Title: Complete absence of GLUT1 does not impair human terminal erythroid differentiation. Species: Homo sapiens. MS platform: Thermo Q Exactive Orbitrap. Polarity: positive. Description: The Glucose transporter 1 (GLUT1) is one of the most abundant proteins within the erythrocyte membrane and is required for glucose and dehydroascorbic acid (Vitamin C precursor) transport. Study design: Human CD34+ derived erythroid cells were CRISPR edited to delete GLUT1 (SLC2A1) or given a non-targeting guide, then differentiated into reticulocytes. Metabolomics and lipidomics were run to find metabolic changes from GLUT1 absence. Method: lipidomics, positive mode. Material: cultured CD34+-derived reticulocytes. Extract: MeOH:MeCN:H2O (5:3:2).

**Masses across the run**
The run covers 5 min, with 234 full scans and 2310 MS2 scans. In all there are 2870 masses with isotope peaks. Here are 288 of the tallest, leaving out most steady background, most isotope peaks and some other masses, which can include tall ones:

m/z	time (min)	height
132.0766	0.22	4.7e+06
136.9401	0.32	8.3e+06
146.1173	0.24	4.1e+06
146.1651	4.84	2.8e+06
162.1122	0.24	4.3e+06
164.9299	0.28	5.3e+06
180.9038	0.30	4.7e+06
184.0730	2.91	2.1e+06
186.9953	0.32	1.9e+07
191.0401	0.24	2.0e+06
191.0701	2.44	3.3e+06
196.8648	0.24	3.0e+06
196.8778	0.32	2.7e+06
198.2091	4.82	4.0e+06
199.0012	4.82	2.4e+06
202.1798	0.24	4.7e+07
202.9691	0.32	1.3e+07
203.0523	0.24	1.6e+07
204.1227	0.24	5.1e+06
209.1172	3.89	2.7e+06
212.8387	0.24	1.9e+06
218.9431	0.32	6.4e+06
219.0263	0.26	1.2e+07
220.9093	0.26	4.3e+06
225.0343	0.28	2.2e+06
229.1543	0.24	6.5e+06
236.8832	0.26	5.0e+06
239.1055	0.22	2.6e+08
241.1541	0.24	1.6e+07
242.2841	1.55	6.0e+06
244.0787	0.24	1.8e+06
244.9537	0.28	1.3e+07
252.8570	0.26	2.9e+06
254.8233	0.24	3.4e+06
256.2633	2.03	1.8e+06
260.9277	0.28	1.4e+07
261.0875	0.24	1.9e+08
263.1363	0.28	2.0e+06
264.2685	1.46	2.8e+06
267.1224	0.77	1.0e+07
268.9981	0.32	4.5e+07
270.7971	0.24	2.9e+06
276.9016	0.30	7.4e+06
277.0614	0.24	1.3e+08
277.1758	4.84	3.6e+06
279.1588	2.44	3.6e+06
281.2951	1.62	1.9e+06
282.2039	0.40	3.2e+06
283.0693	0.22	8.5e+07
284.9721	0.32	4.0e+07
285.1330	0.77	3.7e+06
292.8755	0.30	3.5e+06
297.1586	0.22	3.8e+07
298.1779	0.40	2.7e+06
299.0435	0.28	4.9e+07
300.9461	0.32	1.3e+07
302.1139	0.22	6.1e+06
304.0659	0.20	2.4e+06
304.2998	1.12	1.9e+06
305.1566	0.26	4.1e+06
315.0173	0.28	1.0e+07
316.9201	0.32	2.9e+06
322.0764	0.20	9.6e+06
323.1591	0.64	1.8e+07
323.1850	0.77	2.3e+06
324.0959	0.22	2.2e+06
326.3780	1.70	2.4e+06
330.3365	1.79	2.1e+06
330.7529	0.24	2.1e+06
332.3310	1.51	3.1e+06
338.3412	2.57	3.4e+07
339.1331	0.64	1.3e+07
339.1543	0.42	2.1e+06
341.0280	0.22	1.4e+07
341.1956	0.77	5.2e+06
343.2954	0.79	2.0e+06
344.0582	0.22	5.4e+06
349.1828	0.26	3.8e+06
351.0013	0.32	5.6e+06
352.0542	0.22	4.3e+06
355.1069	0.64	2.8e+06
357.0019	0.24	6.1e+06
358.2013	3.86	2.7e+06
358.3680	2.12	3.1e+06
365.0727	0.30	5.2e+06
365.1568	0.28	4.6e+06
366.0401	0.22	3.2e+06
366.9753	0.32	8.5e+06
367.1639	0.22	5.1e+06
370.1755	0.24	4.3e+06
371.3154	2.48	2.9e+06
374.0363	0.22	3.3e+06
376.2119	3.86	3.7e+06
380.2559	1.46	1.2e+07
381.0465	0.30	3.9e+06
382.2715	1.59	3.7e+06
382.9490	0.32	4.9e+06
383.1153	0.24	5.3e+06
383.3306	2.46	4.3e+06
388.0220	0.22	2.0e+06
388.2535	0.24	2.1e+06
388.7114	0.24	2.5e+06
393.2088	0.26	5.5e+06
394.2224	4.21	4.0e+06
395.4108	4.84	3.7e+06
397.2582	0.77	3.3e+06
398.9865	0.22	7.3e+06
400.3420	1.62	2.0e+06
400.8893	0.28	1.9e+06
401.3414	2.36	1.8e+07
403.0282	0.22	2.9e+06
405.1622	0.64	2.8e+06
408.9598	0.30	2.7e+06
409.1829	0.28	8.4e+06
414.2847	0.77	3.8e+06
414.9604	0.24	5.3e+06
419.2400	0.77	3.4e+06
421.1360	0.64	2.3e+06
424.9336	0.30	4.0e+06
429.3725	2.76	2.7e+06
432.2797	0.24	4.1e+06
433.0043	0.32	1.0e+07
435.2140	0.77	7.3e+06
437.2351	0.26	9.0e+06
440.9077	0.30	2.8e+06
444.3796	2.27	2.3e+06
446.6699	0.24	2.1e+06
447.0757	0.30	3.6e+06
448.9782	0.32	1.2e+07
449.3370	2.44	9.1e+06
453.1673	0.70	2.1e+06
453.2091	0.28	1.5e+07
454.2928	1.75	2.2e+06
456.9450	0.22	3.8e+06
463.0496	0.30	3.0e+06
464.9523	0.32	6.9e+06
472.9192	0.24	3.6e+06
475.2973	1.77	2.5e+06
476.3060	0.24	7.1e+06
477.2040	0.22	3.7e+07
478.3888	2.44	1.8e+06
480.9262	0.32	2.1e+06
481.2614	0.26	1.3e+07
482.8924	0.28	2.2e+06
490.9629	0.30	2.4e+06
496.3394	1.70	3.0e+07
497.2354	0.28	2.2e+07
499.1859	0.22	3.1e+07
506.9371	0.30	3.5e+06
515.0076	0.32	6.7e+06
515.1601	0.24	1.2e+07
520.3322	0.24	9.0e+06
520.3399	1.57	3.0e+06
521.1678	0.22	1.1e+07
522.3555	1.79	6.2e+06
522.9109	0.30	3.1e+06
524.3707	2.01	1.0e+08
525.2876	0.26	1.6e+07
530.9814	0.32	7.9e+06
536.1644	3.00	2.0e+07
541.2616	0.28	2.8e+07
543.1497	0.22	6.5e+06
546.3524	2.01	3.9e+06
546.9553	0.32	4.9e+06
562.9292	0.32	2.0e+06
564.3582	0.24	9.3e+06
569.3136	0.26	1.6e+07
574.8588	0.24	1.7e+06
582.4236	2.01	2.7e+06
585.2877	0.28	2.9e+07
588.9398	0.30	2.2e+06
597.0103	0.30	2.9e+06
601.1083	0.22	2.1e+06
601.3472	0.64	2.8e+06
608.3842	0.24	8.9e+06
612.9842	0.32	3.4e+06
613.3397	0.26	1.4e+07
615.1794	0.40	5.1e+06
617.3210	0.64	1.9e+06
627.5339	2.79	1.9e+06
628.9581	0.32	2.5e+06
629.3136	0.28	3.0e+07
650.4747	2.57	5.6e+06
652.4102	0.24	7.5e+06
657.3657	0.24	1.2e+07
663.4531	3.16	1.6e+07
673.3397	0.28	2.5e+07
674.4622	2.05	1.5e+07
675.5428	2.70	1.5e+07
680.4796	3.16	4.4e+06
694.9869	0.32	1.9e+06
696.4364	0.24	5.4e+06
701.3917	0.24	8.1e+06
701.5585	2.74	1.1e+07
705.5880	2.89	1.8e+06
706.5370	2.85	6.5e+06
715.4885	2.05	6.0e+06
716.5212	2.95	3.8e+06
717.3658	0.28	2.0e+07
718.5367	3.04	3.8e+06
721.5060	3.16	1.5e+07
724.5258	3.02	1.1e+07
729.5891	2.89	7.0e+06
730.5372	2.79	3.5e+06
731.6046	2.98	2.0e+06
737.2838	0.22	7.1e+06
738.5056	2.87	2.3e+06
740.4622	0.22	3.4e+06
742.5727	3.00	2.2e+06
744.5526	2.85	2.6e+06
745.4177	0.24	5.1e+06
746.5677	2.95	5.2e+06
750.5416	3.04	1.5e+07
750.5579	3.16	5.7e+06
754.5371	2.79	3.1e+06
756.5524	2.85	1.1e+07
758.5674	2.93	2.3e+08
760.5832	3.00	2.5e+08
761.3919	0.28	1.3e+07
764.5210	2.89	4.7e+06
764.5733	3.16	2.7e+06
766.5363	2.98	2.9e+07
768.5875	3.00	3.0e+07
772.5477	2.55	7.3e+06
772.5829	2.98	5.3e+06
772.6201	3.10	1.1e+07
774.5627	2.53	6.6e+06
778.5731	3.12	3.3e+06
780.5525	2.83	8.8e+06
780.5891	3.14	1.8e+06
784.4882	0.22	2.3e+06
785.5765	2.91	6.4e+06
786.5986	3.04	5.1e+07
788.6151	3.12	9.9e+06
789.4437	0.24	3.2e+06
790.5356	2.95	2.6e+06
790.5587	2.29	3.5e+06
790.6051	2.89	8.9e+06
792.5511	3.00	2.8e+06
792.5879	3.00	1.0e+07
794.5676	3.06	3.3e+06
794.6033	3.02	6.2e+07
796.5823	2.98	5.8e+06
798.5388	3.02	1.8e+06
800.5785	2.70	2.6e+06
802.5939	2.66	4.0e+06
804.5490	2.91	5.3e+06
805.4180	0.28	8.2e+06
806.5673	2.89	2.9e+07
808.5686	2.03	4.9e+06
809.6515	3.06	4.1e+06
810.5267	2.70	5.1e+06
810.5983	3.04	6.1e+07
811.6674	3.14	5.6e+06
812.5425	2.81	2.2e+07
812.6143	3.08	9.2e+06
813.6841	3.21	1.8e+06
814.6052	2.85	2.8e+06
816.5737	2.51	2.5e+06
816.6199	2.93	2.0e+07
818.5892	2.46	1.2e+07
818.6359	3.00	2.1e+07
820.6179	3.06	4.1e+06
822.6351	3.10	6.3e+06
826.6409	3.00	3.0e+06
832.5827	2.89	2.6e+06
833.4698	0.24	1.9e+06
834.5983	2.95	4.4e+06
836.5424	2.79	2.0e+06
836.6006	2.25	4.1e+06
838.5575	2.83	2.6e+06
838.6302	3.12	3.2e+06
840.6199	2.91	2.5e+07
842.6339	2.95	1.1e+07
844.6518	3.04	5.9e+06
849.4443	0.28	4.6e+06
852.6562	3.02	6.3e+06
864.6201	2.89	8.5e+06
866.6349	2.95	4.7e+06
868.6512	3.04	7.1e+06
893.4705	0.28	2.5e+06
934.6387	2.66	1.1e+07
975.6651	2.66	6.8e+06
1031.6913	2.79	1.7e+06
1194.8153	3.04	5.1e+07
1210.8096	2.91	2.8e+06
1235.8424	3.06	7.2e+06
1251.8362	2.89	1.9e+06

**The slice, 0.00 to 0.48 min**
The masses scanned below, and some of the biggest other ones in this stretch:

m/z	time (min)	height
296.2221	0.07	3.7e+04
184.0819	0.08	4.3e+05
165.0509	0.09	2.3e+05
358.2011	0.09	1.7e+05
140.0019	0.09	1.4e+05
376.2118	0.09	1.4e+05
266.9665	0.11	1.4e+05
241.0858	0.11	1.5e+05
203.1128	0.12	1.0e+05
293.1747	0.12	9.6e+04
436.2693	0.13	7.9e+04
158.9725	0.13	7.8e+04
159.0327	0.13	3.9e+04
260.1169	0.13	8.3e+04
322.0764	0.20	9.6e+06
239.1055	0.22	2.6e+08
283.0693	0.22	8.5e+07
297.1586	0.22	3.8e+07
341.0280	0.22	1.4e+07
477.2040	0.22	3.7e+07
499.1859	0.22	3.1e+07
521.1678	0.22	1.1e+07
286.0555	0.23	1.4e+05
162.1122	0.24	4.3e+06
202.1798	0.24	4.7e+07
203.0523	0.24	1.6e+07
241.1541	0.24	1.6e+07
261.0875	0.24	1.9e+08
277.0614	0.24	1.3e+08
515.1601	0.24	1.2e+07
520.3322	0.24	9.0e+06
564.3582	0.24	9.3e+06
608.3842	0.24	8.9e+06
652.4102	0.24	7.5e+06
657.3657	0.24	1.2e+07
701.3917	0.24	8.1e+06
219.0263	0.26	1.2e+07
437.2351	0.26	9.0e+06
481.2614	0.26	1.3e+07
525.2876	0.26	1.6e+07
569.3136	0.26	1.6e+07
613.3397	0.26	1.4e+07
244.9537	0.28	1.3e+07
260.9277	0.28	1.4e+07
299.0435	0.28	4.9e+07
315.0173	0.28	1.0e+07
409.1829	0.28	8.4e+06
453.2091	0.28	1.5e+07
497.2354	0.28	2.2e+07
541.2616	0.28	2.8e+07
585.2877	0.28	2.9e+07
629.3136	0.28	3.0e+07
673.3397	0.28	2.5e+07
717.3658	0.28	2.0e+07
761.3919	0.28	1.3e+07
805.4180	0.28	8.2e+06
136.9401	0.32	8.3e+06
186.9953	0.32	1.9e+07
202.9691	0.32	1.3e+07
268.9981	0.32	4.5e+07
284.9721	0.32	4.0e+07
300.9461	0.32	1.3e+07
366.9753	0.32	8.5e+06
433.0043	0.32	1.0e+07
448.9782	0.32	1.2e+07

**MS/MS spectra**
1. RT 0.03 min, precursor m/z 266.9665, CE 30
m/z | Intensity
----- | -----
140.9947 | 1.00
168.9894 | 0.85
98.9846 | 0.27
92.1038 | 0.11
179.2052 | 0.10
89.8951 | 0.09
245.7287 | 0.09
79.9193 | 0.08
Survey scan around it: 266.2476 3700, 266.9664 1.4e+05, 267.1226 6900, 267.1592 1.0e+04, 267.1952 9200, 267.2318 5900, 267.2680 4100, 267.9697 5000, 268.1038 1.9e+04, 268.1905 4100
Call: Ion formula probably C3H9O10P2+. Another ion of the same compound would help confirm this.
Peak formulas, by exact mass:
- 168.9894 C3H6O6P+
- 140.9947 C2H6O5P+
- 98.9846 H4O4P+

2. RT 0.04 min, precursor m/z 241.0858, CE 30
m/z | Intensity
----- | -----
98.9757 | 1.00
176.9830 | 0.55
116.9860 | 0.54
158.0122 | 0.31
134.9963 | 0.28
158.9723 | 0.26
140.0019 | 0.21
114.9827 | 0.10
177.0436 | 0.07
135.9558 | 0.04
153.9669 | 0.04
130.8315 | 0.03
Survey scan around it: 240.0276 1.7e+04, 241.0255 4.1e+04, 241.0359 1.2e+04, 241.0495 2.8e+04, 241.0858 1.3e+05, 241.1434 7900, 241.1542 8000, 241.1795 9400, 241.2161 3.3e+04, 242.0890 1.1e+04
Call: Probably not a sample metabolite as such: calcium adduct ion, CaC9H17N2O3+. The spectrum may be mixed.

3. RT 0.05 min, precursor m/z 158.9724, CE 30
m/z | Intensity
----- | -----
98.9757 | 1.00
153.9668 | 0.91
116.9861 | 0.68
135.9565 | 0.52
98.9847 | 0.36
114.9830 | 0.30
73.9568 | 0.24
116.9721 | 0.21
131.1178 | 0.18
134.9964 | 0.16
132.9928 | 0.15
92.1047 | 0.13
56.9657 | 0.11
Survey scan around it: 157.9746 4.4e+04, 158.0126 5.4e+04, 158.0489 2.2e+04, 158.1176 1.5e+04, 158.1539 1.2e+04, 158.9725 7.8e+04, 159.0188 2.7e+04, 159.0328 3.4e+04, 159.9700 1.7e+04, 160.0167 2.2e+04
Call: Likely inorganic or metal-containing ion. The spectrum may be mixed.

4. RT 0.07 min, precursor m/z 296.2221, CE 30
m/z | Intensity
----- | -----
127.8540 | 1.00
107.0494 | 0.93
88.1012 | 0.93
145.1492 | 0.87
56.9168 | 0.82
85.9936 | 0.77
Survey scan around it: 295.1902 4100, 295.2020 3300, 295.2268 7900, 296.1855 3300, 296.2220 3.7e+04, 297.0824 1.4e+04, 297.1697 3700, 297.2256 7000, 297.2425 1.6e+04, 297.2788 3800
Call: Ion formula probably C17H30NO3+. A better scan would help confirm this. Some main peaks are unassigned, so the spectrum may be mixed.

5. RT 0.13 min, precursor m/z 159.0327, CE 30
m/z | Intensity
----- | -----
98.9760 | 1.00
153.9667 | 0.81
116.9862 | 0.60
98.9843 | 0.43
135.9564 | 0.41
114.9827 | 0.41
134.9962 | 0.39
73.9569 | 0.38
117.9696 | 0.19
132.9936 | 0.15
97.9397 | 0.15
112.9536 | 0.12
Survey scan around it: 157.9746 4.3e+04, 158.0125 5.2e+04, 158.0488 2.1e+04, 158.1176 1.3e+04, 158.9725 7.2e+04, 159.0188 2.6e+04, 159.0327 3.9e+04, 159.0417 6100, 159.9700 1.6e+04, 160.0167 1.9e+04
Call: Likely inorganic or metal-containing ion. The spectrum may be mixed.

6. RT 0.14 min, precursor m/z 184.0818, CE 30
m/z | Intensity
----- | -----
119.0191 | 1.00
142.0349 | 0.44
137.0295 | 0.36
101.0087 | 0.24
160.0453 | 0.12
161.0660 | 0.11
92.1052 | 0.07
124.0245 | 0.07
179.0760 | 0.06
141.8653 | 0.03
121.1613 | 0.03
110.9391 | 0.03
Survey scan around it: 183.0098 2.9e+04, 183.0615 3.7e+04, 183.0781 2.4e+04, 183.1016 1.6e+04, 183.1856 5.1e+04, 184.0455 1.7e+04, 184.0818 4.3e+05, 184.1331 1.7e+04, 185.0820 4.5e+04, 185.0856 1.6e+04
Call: Probably not a sample metabolite as such: magnesium adduct ion, MgC7H14NO3+.

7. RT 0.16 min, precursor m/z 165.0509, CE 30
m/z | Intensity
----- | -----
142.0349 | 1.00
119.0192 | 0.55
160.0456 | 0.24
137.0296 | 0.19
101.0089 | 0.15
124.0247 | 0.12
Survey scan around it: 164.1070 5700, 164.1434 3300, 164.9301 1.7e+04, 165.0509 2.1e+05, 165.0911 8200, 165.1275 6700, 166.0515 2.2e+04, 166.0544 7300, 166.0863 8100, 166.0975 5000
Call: Probably not a sample metabolite as such: magnesium adduct ion, MgC6H9N2O2+.

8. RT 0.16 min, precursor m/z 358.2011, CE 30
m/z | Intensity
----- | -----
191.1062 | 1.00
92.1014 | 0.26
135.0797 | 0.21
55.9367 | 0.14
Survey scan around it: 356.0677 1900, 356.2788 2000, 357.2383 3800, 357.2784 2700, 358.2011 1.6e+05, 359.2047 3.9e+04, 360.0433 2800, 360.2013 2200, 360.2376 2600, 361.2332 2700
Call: Ion formula probably C21H28NO4+.

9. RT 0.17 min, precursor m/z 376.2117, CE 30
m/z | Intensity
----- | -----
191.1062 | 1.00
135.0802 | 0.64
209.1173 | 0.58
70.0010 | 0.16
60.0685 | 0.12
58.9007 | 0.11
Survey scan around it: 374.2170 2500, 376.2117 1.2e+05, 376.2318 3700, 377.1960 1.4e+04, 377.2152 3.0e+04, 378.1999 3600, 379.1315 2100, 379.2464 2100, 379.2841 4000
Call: The ion is C21H30NO5+. A better scan would help confirm this.

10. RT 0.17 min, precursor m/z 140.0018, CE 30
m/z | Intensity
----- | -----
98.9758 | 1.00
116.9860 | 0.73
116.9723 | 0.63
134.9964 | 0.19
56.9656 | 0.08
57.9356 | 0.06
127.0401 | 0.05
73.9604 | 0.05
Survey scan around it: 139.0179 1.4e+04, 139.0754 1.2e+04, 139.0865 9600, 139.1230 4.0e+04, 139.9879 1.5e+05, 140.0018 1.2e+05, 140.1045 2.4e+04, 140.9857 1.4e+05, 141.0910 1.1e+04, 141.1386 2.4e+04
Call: Likely inorganic or metal-containing ion. The spectrum may be mixed.

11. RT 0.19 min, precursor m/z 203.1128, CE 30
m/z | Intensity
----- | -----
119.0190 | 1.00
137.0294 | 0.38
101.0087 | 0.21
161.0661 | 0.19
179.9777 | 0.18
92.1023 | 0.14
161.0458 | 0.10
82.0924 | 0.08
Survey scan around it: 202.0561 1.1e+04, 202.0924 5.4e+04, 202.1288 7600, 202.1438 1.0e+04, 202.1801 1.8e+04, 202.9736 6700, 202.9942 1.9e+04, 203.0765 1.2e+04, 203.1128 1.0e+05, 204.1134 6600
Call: Probably not a sample metabolite as such: magnesium adduct ion, MgC8H19O4+.

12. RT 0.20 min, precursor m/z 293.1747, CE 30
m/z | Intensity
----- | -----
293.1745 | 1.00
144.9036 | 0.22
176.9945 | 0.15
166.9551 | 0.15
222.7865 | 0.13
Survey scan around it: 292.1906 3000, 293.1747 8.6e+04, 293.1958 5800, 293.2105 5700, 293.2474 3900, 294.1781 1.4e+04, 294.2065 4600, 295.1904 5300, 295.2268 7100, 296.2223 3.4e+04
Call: Ion formula probably C17H25O4+. A better scan would help confirm this.

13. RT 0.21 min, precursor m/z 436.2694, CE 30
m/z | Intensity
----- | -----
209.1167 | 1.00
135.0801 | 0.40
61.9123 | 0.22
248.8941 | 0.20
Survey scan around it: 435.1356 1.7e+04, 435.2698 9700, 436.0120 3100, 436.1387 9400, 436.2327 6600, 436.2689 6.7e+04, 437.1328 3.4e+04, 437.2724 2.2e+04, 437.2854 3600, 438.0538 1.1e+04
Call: The ion is C24H38NO6+. A better scan would help confirm this.

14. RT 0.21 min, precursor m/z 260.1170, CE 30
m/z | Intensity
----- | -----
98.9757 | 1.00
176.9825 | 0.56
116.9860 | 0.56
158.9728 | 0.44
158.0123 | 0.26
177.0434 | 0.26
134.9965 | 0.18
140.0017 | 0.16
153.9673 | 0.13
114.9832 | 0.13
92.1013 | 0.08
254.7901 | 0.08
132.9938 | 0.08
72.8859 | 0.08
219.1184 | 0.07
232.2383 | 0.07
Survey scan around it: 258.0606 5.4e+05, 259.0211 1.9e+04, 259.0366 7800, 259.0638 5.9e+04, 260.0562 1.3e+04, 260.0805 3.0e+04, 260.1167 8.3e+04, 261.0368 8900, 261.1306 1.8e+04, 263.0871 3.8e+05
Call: Probably not a sample metabolite as such: calcium adduct ion, CaC10H22NO4+.

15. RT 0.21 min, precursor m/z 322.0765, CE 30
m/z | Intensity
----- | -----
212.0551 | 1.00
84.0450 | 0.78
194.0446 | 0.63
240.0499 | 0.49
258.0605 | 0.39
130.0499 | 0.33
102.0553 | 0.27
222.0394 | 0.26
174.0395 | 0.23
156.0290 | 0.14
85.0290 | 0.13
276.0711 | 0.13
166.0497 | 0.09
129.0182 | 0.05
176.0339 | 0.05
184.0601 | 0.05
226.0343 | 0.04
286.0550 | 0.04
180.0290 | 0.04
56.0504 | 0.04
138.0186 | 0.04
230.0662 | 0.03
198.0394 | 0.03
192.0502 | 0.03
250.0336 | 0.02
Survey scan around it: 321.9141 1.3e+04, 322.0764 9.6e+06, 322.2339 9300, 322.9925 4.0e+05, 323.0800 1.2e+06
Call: Likely formula C11H15NO10 ([M+H]+, ion C11H16NO10+). Likely class: Carboxylic acids and derivatives.
Peak formulas, by exact mass:
- 194.0446 C9H8NO4+
- 184.0601 C8H10NO4+
- 180.0290 C8H6NO4+
- 176.0339 C9H6NO3+
- 174.0395 C6H8NO5+
- 166.0497 C8H8NO3+
- 156.0290 C6H6NO4+
- 130.0499 C5H8NO3+
- 129.0182 C5H5O4+
- 102.0553 C4H8NO2+
- 85.0290 C4H5O2+
- 84.0450 C4H6NO+

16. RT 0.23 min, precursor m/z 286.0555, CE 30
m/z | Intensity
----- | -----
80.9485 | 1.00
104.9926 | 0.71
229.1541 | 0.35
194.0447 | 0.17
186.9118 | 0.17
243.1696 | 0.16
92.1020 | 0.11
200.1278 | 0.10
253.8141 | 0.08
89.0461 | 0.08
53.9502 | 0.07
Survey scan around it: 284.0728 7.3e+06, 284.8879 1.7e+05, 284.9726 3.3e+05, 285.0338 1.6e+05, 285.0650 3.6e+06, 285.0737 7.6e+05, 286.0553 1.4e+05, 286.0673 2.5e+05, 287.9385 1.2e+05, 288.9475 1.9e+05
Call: The ion is C11H12NO8+. A better scan would help confirm this. The spectrum may be mixed.

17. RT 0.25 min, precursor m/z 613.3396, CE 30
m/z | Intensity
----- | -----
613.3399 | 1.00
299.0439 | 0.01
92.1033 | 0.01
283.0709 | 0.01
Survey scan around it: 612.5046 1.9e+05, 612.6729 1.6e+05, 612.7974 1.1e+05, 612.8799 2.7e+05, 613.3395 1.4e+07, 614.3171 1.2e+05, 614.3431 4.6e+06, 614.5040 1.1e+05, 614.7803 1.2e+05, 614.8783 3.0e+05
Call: The ion is C26H54NaO14+. Another ion of the same compound would help confirm this.

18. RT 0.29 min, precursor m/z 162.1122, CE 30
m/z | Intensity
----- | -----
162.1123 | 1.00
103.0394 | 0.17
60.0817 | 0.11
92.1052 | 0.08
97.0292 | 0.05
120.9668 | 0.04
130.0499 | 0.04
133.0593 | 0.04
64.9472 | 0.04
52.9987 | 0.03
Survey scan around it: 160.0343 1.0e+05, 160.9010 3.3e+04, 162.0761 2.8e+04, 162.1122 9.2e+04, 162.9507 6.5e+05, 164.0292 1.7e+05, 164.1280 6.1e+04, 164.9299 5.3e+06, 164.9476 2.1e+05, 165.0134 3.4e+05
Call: The ion is C7H16NO3+.

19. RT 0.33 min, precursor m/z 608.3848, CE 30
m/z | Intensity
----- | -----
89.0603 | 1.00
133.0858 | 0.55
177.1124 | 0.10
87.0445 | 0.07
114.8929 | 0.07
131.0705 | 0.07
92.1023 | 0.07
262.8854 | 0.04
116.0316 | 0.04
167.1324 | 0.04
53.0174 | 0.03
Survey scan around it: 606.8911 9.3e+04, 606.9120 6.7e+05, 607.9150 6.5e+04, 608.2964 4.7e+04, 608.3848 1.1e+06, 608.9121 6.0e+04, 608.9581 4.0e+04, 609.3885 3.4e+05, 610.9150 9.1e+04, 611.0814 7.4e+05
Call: Comes out with scan 17, and the two masses fit one molecule, C26H54O14, as [M+Na]+ there and [M+NH4]+ here. Best structure, with high confidence: HO-PEG13-OH, OCCOCCOCCOCCOCCOCCOCCOCCOCCOCCOCCOCCOCCO (C26H54O14, [M+NH4]+).
Peak formulas, by exact mass:
- 177.1124 C8H17O4+ (piece *CCOCCOCCOCCO)
- 133.0858 C6H13O3+ (piece *CCOCCOCCO)
- 131.0705 C6H11O3+
- 89.0603 C4H9O2+ (piece *CCOCCO)
- 87.0445 C4H7O2+
Structure candidates for C26H54O14 [M+NH4]+, most likely first:
- HO-PEG13-OH, OCCOCCOCCOCCOCCOCCOCCOCCOCCOCCOCCOCCOCCO (96%)
- something else (4%)

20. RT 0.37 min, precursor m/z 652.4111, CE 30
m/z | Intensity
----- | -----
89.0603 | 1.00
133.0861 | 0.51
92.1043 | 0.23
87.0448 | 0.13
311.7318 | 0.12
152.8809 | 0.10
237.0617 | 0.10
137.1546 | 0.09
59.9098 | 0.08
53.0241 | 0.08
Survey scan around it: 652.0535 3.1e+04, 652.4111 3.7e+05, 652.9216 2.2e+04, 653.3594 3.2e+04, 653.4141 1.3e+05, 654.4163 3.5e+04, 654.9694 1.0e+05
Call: Likely HO-PEG14-OH, OCCOCCOCCOCCOCCOCCOCCOCCOCCOCCOCCOCCOCCOCCO (C28H58O15, [M+NH4]+).
Peak formulas, by exact mass:
- 237.0617 C8H13O8+
- 133.0861 C6H13O3+ (piece *CCOCCOCCO)
- 89.0603 C4H9O2+ (piece *CCOCCO)
- 87.0448 C4H7O2+
Structure candidates for C28H58O15 [M+NH4]+, most likely first:
- HO-PEG14-OH, OCCOCCOCCOCCOCCOCCOCCOCCOCCOCCOCCOCCOCCOCCO (82%)
- something else (18%)

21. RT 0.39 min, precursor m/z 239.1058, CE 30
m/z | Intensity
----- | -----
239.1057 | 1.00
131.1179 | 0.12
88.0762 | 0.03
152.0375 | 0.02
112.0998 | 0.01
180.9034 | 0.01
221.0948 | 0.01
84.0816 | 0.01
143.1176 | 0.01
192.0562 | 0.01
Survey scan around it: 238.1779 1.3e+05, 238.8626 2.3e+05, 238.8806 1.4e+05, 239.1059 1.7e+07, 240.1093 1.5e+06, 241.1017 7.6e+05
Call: Formula C8H18N2O4S, ion [M+H]+. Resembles 4-(2-Hydroxyethyl)-1-piperazineethanesulfonic acid ([NH+]1(CCO)CCN(CCS(=O)(=O)[O-])CC1) but not peak for peak; possibly an isomer.
Peak formulas, by exact mass:
- 239.1057 C8H19N2O4S+ precursor
- 152.0375 C4H10NO3S+
- 143.1176 C7H15N2O+
- 131.1179 C6H15N2O+
- 88.0762 C4H10NO+
- 84.0816 C5H10N+

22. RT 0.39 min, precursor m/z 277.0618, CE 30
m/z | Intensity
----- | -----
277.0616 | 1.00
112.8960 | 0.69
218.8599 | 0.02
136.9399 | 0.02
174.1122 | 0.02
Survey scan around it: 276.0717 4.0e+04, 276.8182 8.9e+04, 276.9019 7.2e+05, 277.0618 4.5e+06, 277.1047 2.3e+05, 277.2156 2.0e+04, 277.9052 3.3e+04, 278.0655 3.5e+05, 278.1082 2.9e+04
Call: Appears at about the same time as scan 21, and the two masses fit one molecule, C8H18N2O4S, as [M+H]+ there and [M+K]+ here. That would make the ion C8H18KN2O4S+.

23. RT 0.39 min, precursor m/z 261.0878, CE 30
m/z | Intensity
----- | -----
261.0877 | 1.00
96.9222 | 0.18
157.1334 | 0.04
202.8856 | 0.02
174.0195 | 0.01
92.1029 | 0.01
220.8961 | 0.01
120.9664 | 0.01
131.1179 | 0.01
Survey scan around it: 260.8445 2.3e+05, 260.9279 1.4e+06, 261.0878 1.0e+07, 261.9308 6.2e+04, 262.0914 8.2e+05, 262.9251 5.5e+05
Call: Appears at about the same time as scan 21, and together they fit one molecule, C8H18N2O4S, as [M+H]+ there and [M+Na]+ here. That would make the ion C8H18N2NaO4S+.

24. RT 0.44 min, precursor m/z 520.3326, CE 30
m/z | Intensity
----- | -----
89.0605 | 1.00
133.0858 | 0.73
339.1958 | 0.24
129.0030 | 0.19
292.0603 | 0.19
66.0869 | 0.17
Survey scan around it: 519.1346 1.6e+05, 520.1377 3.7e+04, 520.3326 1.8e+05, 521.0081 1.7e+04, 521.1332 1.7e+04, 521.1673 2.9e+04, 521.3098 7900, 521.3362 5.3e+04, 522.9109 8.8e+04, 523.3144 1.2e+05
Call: Likely undecaethylene glycol, OCCOCCOCCOCCOCCOCCOCCOCCOCCOCCOCCO (C22H46O12, [M+NH4]+).
Peak formulas, by exact mass:
- 133.0858 C6H13O3+ (piece *CCOCCOCCO)
- 89.0605 C4H9O2+ (piece *CCOCCO)
Structure candidates for C22H46O12 [M+NH4]+, most likely first:
- undecaethylene glycol, OCCOCCOCCOCCOCCOCCOCCOCCOCCOCCOCCO (84%)
- something else (16%)

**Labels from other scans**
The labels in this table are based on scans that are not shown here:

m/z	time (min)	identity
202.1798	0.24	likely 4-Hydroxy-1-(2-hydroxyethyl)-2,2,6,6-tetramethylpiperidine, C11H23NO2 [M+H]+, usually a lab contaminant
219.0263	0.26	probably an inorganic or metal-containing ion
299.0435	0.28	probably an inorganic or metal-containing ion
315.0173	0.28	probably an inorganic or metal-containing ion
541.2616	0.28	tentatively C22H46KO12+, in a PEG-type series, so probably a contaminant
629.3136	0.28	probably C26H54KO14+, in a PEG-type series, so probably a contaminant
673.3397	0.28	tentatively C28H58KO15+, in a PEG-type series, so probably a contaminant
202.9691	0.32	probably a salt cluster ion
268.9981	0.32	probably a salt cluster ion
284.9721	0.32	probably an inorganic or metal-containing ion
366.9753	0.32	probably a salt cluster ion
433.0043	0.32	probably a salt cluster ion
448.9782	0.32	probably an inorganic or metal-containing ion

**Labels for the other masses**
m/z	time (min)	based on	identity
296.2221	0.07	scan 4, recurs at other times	tentatively C17H30NO3+ (the spectrum may be mixed) (perhaps background, or a peak's tail)
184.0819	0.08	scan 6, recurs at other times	probably a magnesium adduct ion (perhaps background, or a peak's tail)
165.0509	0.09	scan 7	probably a magnesium adduct ion
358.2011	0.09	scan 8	tentatively C21H28NO4+
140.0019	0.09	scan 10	probably an inorganic or metal-containing ion
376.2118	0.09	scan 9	probably C21H30NO5+
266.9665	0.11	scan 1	tentatively C3H9O10P2+
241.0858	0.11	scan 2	probably a calcium adduct ion
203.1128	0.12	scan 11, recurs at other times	probably a magnesium adduct ion (perhaps background, or a peak's tail)
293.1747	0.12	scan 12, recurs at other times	tentatively C17H25O4+ (perhaps background, or a peak's tail)
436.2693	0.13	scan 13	probably C24H38NO6+
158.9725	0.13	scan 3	probably an inorganic or metal-containing ion
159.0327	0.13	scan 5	probably an inorganic or metal-containing ion
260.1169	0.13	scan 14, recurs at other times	probably a calcium adduct ion (perhaps background, or a peak's tail)
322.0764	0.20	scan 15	probably C11H15NO10 [M+H]+
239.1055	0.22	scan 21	tentatively 4-(2-Hydroxyethyl)-1-piperazineethanesulfonic acid or an isomer, C8H18N2O4S [M+H]+, usually a lab contaminant
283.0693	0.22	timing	probably [M+2Na-H]+ of the molecule that gives 239.1055 (C8H18N2O4S), usually a lab contaminant
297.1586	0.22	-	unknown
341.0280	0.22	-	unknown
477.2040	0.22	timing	probably [2M+H]+ of the molecule that gives 239.1055 (C8H18N2O4S), usually a lab contaminant
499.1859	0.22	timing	probably [2M+Na]+ of the molecule that gives 239.1055 (C8H18N2O4S), usually a lab contaminant
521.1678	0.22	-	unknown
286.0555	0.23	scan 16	probably C11H12NO8+ (the spectrum may be mixed)
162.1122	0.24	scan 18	probably C7H16NO3+
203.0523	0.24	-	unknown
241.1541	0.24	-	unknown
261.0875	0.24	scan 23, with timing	probably [M+Na]+ of the molecule that gives 239.1055 (C8H18N2O4S), usually a lab contaminant
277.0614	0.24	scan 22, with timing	probably [M+K]+ of the molecule that gives 239.1055 (C8H18N2O4S), usually a lab contaminant
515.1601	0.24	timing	probably [2M+K]+ of the molecule that gives 239.1055 (C8H18N2O4S), usually a lab contaminant
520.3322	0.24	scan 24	likely undecaethylene glycol, C22H46O12 [M+NH4]+, usually a lab contaminant
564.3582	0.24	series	likely a PEG-type polymer or detergent, in a series with steps of C2H4O
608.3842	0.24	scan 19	HO-PEG13-OH, C26H54O14 [M+NH4]+, usually a lab contaminant
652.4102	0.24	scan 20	likely HO-PEG14-OH, C28H58O15 [M+NH4]+, usually a lab contaminant
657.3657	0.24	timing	probably [M+Na]+ of the molecule that gives 652.4102 (likely HO-PEG14-OH), usually a lab contaminant
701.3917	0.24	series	likely a PEG-type polymer or detergent, in a series with steps of C2H4O
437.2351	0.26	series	likely a PEG-type polymer or detergent, in a series with steps of C2H4O
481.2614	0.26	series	likely a PEG-type polymer or detergent, in a series with steps of C2H4O
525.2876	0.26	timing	probably [M+Na]+ of the molecule that gives 520.3322 (likely undecaethylene glycol), usually a lab contaminant
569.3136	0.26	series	likely a PEG-type polymer or detergent, in a series with steps of C2H4O
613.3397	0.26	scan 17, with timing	probably [M+Na]+ of the molecule that gives 608.3842 (HO-PEG13-OH), usually a lab contaminant
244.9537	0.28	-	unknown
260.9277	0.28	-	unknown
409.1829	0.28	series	likely a PEG-type polymer or detergent, in a series with steps of C2H4O
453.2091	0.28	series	likely a PEG-type polymer or detergent, in a series with steps of C2H4O
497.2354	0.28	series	likely a PEG-type polymer or detergent, in a series with steps of C2H4O
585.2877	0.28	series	likely a PEG-type polymer or detergent, in a series with steps of C2H4O
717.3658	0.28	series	likely a PEG-type polymer or detergent, in a series with steps of C2H4O
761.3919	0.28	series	likely a PEG-type polymer or detergent, in a series with steps of C2H4O
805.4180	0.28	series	likely a PEG-type polymer or detergent, in a series with steps of C2H4O
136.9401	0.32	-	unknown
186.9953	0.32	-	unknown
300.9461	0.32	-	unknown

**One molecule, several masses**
- At 0.22 min, 7 masses probably come from one molecule, tentatively 4-(2-Hydroxyethyl)-1-piperazineethanesulfonic acid or an isomer (C8H18N2O4S), usually a lab contaminant: 239.1055 [M+H]+, 261.0875 [M+Na]+, 277.0614 [M+K]+, 283.0693 [M+2Na-H]+, 477.2040 [2M+H]+, 499.1859 [2M+Na]+ and 515.1601 [2M+K]+.
- At 0.24 min, 2 masses probably come from one molecule, likely undecaethylene glycol (C22H46O12), usually a lab contaminant: 520.3322 [M+NH4]+ and 525.2876 [M+Na]+.
- At 0.24 min, 2 masses probably come from one molecule, HO-PEG13-OH (C26H54O14), usually a lab contaminant: 608.3842 [M+NH4]+ and 613.3397 [M+Na]+.
- At 0.24 min, 2 masses probably come from one molecule, likely HO-PEG14-OH (C28H58O15), usually a lab contaminant: 652.4102 [M+NH4]+ and 657.3657 [M+Na]+.